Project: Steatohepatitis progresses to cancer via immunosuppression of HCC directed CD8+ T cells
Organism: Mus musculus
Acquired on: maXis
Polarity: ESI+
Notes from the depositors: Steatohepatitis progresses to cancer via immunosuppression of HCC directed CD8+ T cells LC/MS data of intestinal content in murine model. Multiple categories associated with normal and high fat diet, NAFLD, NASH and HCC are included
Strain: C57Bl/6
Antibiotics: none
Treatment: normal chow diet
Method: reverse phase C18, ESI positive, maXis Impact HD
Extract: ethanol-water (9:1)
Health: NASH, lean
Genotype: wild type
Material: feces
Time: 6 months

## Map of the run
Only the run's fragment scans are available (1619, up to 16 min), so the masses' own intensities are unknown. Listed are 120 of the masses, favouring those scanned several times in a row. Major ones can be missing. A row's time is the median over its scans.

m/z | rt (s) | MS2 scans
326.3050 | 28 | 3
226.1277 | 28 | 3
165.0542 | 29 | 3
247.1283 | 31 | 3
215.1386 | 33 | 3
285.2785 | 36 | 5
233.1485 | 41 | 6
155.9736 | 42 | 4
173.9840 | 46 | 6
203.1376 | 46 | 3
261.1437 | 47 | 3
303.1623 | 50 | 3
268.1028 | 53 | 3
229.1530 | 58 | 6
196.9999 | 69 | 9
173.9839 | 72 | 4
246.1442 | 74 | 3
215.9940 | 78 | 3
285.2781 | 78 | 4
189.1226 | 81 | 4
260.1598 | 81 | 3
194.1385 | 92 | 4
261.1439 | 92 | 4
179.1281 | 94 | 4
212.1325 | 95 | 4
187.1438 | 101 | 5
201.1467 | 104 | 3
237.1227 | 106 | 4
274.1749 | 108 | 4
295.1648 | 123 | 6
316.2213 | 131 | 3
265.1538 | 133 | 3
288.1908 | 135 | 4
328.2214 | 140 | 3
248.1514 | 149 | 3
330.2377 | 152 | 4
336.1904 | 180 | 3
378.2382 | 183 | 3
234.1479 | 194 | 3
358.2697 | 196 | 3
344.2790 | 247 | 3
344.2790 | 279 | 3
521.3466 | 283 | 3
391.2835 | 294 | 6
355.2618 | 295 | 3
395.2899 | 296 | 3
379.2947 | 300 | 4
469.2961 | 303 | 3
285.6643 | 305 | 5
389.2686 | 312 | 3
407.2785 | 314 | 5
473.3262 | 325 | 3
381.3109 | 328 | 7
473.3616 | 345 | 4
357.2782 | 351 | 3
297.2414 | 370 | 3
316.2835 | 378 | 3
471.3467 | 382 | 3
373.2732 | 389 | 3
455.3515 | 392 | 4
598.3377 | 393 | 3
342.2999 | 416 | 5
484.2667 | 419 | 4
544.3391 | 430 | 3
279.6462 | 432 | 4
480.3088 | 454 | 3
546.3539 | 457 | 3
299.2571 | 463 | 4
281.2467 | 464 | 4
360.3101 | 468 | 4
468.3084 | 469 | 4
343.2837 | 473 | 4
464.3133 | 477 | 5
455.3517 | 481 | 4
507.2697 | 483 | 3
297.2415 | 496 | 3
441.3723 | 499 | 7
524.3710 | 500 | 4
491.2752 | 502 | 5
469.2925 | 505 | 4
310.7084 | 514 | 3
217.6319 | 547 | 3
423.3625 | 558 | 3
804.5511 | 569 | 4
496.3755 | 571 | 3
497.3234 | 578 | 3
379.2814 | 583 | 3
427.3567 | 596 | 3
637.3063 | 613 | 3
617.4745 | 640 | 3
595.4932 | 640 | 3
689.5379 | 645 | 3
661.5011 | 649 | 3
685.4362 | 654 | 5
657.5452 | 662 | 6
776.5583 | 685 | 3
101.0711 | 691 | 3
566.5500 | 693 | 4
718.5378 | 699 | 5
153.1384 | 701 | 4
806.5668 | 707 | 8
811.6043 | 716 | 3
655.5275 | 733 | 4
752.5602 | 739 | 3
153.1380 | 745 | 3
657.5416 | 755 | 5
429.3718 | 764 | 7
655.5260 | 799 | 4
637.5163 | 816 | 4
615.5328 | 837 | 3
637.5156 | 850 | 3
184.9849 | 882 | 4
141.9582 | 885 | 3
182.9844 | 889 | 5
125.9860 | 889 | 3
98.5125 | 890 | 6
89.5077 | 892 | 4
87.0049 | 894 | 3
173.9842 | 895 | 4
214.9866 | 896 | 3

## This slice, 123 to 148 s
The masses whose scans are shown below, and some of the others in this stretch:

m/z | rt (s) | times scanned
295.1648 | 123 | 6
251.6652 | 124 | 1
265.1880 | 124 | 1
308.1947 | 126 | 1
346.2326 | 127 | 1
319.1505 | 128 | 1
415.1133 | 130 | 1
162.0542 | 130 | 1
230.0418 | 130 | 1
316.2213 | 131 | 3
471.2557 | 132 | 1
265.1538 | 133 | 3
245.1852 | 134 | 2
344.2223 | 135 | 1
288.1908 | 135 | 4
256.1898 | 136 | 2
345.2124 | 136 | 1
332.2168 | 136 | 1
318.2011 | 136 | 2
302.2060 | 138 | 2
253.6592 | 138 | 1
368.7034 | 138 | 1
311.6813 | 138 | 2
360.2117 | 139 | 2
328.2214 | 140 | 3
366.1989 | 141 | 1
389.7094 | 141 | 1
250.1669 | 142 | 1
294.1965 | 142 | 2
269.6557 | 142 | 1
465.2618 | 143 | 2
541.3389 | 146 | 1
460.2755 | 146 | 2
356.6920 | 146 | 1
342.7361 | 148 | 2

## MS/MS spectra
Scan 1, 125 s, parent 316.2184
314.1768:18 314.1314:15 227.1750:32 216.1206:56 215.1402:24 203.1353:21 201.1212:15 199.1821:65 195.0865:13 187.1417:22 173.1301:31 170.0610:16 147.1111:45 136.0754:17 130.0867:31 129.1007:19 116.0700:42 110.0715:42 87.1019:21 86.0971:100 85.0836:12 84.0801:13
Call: Fragments with one fitting formula: 116.0700 C5H10NO2+, 86.0971 C5H12N+, 84.0801 C5H10N+. No formula scored well. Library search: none.

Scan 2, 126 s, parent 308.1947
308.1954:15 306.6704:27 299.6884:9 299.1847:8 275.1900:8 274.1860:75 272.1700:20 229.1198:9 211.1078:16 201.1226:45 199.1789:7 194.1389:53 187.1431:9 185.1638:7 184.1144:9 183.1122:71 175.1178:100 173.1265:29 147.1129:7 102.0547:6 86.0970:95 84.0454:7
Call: Ion C16H26N3O3+, likely [M+H]+ of C16H25N3O3; structure open.

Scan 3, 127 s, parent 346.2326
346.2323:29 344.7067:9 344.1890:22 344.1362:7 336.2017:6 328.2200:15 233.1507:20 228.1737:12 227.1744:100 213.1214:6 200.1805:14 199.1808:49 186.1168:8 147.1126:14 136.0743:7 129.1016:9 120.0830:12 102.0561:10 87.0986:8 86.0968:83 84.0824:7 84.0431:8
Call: Ion C16H32N3O5+, likely [M+H]+ of C16H31N3O5; structure open. (p = 0.93). Class: Polypeptides. A better scan would help confirm this.
Fragment ions:
- 86.0968 C5H12N+
- 129.1016 C6H13N2O+
- 136.0743 C8H10NO+
- 147.1126 C6H15N2O2+ (loss of C10H17NO3)
- 199.1808 C11H23N2O+ (loss of C5H9NO4)
- 227.1744 C12H23N2O2+ (loss of C4H9NO3)
- 233.1507 C13H19N3O+•
- 346.2323 C16H32N3O5+ precursor

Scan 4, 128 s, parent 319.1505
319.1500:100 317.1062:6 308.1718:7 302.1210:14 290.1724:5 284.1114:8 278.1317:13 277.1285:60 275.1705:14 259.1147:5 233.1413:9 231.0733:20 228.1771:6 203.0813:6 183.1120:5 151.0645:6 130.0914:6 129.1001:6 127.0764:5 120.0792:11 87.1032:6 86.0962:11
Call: Tentative composition C14H19N6O3+. A better scan would help confirm this.

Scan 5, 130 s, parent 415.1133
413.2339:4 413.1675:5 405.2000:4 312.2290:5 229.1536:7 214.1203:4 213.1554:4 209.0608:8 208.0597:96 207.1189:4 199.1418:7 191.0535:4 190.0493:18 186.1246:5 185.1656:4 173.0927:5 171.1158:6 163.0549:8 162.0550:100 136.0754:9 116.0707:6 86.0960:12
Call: Ion formula C20H19N2O8+; adduct and structure open. (p = 0.98).
Fragment ions:
- 116.0707 C5H10NO2+
- 136.0754 C8H10NO+
- 162.0550 C9H8NO2+
- 163.0549 C13H7+
- 171.1158 C13H15+
- 190.0493 C10H8NO3+
- 208.0597 C10H10NO4+

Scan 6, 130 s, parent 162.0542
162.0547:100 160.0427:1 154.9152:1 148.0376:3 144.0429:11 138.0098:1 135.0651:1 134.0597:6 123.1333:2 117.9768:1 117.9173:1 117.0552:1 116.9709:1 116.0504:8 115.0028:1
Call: Ion formula C9H8NO2+; adduct and structure open. A better scan would help confirm this.

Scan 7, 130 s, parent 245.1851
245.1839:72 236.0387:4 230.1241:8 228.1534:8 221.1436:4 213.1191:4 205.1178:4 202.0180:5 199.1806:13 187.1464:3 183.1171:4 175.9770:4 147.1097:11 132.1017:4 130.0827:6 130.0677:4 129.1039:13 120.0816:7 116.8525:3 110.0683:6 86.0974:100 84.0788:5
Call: Ion C12H25N2O3+, likely [M+H]+ of C12H24N2O3; structure open.

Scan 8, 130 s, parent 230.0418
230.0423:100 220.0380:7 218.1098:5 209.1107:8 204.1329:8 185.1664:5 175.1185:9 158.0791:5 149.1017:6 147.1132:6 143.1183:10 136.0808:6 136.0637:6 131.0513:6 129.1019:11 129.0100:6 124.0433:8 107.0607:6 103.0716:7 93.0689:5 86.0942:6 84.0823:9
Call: Ion formula C10H9NNaO4+; adduct and structure open. This ion alone may not settle the call.

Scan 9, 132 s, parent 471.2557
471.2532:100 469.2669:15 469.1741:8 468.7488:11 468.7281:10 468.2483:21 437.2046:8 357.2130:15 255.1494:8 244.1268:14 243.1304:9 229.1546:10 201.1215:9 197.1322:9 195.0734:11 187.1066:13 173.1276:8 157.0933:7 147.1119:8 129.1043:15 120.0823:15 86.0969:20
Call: Tentative composition C20H35N6O7+. The call may need more than this one scan. (p = 0.65).
Possible structures for C20H34N6O7 [M+H]+ (probability):
- 6% CC(C)CC(NC(=O)C(CCC(N)=O)NC(=O)C1CCCN1C(=O)C(N)CC(N)=O)C(=O)O (in silico)
- 4% CCC(C)C(NC(=O)C(CCC(N)=O)NC(=O)C1CCCN1C(=O)C(N)CC(N)=O)C(=O)O (in silico)
- 90% none of these
Fragment ions:
- 86.0969 C5H12N+
- 147.1119 C6H15N2O2+
- 173.1276 C8H17N2O2+
- 187.1066 C8H15N2O3+
- 197.1322 C15H17+
- 229.1546 C11H21N2O3+
- 243.1304 C6H19N4O6+
- 244.1268 C8H16N6O3+•
- 255.1494 C16H19N2O+
- 357.2130 C16H29N4O5+ (loss of C4H6N2O2)
- 471.2532 C20H35N6O7+ precursor

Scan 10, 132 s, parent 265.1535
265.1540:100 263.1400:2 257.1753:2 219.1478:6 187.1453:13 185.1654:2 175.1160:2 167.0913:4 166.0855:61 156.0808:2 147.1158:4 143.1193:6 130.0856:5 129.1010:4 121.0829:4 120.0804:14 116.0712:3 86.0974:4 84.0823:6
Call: Ion C14H21N2O3+, likely [M+H]+ of C14H20N2O3; structure open. (p = 0.94).
Fragment ions:
- 116.0712 C5H10NO2+ (loss of C9H11NO)
- 120.0804 C8H10N+ (loss of C6H11NO3)
- 129.1010 C6H13N2O+ (loss of C8H8O2)
- 130.0856 C6H12NO2+ (loss of C8H9NO)
- 147.1158 C11H15+ (loss of C3H6N2O3)
- 166.0855 C9H12NO2+ (loss of C5H9NO)
- 219.1478 C13H19N2O+ (loss of CH2O2)
- 265.1540 C14H21N2O3+ precursor

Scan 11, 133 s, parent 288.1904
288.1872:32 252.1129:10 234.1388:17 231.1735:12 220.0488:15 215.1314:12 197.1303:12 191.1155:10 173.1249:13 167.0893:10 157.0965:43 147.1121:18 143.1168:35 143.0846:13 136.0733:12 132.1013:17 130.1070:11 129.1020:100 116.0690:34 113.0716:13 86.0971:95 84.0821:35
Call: Tentative composition C13H26N3O4+. A better scan would help confirm this. (p = 0.81).
Possible structures for C13H25N3O4 [M+H]+ (probability):
- 11% Gly-Ile-Val, CCC(C)C(NC(=O)CN)C(=O)NC(C(=O)O)C(C)C
- 7% Val-Gly-Ile, CCC(C)C(NC(=O)CNC(=O)C(N)C(C)C)C(=O)O
- 4% Gly-Val-Ile, CCC(C)C(NC(=O)C(NC(=O)CN)C(C)C)C(=O)O
- 3% Ile-Gly-Val, CCC(C)C(N)C(=O)NCC(=O)NC(C(=O)O)C(C)C
- 75% none of these
Fragment ions:
- 86.0971 C5H12N+
- 113.0716 C5H9N2O+ (loss of C8H17NO3)
- 129.1020 C6H13N2O+ (loss of C7H13NO3)
- 132.1013 C6H14NO2+ (loss of C7H12N2O2)
- 143.0846 C11H11+
- 143.1168 C7H15N2O+ (loss of C6H11NO3)
- 147.1121 C6H15N2O2+ (loss of C7H11NO2)
- 157.0965 C7H13N2O2+ (loss of C6H13NO2)

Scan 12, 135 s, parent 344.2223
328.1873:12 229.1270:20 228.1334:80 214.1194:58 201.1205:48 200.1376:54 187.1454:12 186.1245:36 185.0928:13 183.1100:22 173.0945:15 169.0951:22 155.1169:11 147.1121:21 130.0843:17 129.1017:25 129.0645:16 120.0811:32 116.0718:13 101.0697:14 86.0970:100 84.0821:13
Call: Tentative composition C21H30NO3+. The call may need more than this one scan. Much of the strong signal is not assigned to this ion.

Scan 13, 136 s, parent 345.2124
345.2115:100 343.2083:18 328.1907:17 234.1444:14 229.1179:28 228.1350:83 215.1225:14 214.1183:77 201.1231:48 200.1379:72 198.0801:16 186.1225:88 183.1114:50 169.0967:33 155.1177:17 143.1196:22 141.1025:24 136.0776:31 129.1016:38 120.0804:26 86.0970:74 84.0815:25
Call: Ion C15H29N4O5+, likely [M+H]+ of C15H28N4O5; structure open. (p = 0.96).
Fragment ions:
- 84.0815 C5H10N+
- 86.0970 C5H12N+
- 120.0804 C8H10N+
- 129.1016 C6H13N2O+
- 141.1025 C7H13N2O+
- 155.1177 C8H15N2O+ (loss of C7H14N2O4)
- 169.0967 C8H13N2O2+ (loss of C7H16N2O3)
- 183.1114 C9H15N2O2+ (loss of C6H14N2O3)
- 186.1225 C8H16N3O2+ (loss of C7H13NO3)
- 200.1379 C9H18N3O2+ (loss of C6H11NO3)
- 201.1231 C9H17N2O3+ (loss of C6H12N2O2)
- 214.1183 C9H16N3O3+ (loss of C6H13NO2)
- 229.1179 C10H17N2O4+ (loss of C5H12N2O)
- 234.1444 C9H20N3O4+ (loss of C6H9NO)
- 345.2115 C15H29N4O5+ precursor

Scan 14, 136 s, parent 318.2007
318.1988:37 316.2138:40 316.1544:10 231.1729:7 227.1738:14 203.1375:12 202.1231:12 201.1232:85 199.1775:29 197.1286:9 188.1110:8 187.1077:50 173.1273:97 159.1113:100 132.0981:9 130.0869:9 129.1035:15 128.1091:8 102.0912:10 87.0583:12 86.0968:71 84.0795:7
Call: Ion C14H28N3O5+, likely [M+H]+ of C14H27N3O5; structure open. (p = 0.98).
Fragment ions:
- 84.0795 C5H10N+
- 86.0968 C5H12N+
- 102.0912 C5H12NO+
- 130.0869 C6H12NO2+ (loss of C8H16N2O3)
- 159.1113 C7H15N2O2+ (loss of C7H13NO3)
- 173.1273 C8H17N2O2+ (loss of C6H11NO3)
- 187.1077 C8H15N2O3+ (loss of C6H13NO2)
- 197.1286 C10H17N2O2+ (loss of C4H11NO3)
- 201.1232 C9H17N2O3+ (loss of C5H11NO2)
- 202.1231 C13H16NO+
- 203.1375 C9H19N2O3+ (loss of C5H9NO2)
- 227.1738 C12H23N2O2+ (loss of C2H5NO3)
- 318.1988 C14H28N3O5+ precursor

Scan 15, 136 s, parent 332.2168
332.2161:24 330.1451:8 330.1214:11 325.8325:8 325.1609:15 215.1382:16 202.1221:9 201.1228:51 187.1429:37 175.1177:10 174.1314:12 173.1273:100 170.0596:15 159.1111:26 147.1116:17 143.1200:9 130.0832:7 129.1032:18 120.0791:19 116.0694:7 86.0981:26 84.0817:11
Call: Tentative composition C15H30N3O5+. (p = 0.57).
Possible structures for C15H29N3O5 [M+H]+ (probability):
- 20% Ser-Leu-Leu, CC(C)CC(NC(=O)C(CC(C)C)NC(=O)C(N)CO)C(=O)O
- 7% Ser-Ile-Ile, CCC(C)C(NC(=O)C(NC(=O)C(N)CO)C(C)CC)C(=O)O
- 6% Ser-Leu-Ile, CCC(C)C(NC(=O)C(CC(C)C)NC(=O)C(N)CO)C(=O)O
- 5% Ser-Ile-Leu, CCC(C)C(NC(=O)C(N)CO)C(=O)NC(CC(C)C)C(=O)O
- 5% Thr-Val-Leu, CC(C)CC(NC(=O)C(NC(=O)C(N)C(C)O)C(C)C)C(=O)O
- 57% none of these
Fragment ions:
- 84.0817 C5H10N+
- 116.0694 C5H10NO2+
- 147.1116 C6H15N2O2+ (loss of C9H15NO3)
- 170.0596 C11H8NO+
- 173.1273 C8H17N2O2+ (loss of C7H13NO3)
- 187.1429 C9H19N2O2+ (loss of C6H11NO3)
- 201.1228 C9H17N2O3+ (loss of C6H13NO2)
- 202.1221 C13H16NO+
- 215.1382 C10H19N2O3+ (loss of C5H11NO2)
- 332.2161 C15H30N3O5+ precursor

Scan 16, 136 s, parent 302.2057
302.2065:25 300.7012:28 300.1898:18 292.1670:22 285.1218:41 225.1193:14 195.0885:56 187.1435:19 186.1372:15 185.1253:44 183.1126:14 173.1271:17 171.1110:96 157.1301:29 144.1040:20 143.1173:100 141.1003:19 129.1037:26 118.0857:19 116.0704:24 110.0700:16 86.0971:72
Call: Ion formula C14H28N3O4+; adduct and structure open. A better scan would help confirm this.

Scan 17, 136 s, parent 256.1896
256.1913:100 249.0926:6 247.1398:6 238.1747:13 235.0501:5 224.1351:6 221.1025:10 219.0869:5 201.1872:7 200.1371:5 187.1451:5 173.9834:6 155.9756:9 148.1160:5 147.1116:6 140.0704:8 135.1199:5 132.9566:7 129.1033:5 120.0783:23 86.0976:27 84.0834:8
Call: Tentative composition C14H26NO3+.

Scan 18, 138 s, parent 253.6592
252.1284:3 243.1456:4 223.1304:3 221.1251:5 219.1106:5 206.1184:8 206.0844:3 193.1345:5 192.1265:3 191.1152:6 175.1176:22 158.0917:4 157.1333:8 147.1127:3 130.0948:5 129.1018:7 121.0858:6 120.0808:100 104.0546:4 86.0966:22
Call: No formula scored well. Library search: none.

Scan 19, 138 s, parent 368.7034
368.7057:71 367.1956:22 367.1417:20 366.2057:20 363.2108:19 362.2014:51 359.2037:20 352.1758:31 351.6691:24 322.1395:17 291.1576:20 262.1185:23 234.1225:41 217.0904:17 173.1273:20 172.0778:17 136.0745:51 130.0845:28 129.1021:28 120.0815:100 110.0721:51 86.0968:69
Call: Fragments with one fitting formula: 120.0815 C8H10N+, 86.0968 C5H12N+. No formula scored well. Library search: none.

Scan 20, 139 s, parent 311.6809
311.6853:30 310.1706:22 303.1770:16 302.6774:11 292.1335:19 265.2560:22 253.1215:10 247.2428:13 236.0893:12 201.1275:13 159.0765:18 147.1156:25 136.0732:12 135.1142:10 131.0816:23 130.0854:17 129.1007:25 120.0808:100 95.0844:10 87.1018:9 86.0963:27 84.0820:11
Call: Fragments with one fitting formula: 86.0963 C5H12N+. No formula scored well. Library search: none.

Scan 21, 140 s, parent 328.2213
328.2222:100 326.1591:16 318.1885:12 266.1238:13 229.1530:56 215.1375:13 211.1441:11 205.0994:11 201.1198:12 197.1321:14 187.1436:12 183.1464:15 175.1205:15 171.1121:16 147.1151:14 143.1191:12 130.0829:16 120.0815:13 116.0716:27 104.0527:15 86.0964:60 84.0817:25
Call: Tentative composition C16H30N3O4+.

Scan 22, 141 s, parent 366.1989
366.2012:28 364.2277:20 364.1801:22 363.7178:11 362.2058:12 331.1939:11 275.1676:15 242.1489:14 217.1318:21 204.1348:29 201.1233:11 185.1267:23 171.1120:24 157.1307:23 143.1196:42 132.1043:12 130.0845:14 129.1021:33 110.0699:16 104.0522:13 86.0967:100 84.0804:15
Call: Fragments with one fitting formula: 86.0967 C5H12N+, 84.0804 C5H10N+. No formula scored well. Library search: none.

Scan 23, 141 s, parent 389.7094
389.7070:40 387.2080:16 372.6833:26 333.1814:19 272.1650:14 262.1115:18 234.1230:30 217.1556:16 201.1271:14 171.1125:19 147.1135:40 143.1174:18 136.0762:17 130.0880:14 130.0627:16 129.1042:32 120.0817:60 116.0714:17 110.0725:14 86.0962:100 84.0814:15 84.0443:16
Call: Mass differences fit NH3 to 372.6833. Fragments with one fitting formula: 136.0762 C8H10NO+, 116.0714 C5H10NO2+, 86.0962 C5H12N+, 84.0814 C5H10N+, 84.0443 C4H6NO+. No formula scored well. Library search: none.

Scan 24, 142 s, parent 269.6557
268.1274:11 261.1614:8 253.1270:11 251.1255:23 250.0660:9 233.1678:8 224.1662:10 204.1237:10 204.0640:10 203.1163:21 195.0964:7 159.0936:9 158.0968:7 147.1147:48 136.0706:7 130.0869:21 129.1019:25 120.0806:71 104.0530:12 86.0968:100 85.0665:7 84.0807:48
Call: No formula scored well. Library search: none.

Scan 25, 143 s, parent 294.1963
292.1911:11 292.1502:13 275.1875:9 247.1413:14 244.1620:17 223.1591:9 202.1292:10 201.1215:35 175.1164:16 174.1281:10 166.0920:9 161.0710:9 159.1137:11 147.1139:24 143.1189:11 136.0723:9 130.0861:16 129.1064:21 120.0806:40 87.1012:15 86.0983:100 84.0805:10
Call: Fragments with one fitting formula: 174.1281 C12H16N+, 120.0806 C8H10N+, 84.0805 C5H10N+. No formula scored well. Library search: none.

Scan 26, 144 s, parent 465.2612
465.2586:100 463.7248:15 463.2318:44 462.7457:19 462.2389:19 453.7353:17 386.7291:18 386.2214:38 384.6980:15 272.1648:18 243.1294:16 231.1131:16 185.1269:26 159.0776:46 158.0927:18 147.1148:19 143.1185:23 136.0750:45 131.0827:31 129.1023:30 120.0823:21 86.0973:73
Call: Fragments with one fitting formula: 143.1185 C7H15N2O+, 129.1023 C6H13N2O+, 86.0973 C5H12N+. No formula scored well. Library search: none.

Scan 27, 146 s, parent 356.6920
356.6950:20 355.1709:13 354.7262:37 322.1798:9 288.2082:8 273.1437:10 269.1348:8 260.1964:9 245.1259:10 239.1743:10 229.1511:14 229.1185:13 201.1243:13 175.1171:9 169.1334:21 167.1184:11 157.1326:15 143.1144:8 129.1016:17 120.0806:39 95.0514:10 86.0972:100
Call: Fragments with one fitting formula: 120.0806 C8H10N+, 86.0972 C5H12N+. No formula scored well. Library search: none.

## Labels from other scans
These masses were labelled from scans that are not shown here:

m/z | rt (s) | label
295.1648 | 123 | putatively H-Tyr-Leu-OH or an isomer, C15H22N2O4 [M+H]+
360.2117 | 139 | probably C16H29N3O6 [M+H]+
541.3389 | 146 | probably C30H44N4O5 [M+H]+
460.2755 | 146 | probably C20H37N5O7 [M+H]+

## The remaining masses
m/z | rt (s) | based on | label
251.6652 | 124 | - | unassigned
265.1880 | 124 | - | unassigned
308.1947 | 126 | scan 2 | probably C16H25N3O3 [M+H]+
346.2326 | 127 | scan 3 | probably C16H31N3O5 [M+H]+
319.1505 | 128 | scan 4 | tentatively C14H19N6O3+
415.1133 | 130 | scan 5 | C20H19N2O8+
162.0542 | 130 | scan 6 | probably C9H8NO2+
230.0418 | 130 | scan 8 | probably C10H9NNaO4+
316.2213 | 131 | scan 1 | unassigned
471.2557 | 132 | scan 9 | tentatively C20H35N6O7+
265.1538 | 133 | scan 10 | probably C14H20N2O3 [M+H]+
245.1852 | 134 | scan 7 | probably C12H24N2O3 [M+H]+
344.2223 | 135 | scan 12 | tentatively C21H30NO3+ (the spectrum may be mixed)
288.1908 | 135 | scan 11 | tentatively C13H26N3O4+
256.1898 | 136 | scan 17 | tentatively C14H26NO3+
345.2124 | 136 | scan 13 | probably C15H28N4O5 [M+H]+
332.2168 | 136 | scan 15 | tentatively C15H30N3O5+
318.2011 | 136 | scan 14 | probably C14H27N3O5 [M+H]+
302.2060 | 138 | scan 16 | probably C14H28N3O4+
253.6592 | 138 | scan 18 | unassigned
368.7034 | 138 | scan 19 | unassigned
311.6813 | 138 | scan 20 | unassigned
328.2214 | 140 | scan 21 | tentatively C16H30N3O4+
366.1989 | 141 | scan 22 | unassigned
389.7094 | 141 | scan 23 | unassigned
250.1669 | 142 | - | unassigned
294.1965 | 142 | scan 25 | unassigned
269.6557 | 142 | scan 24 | unassigned
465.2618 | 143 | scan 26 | unassigned
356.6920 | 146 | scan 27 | unassigned
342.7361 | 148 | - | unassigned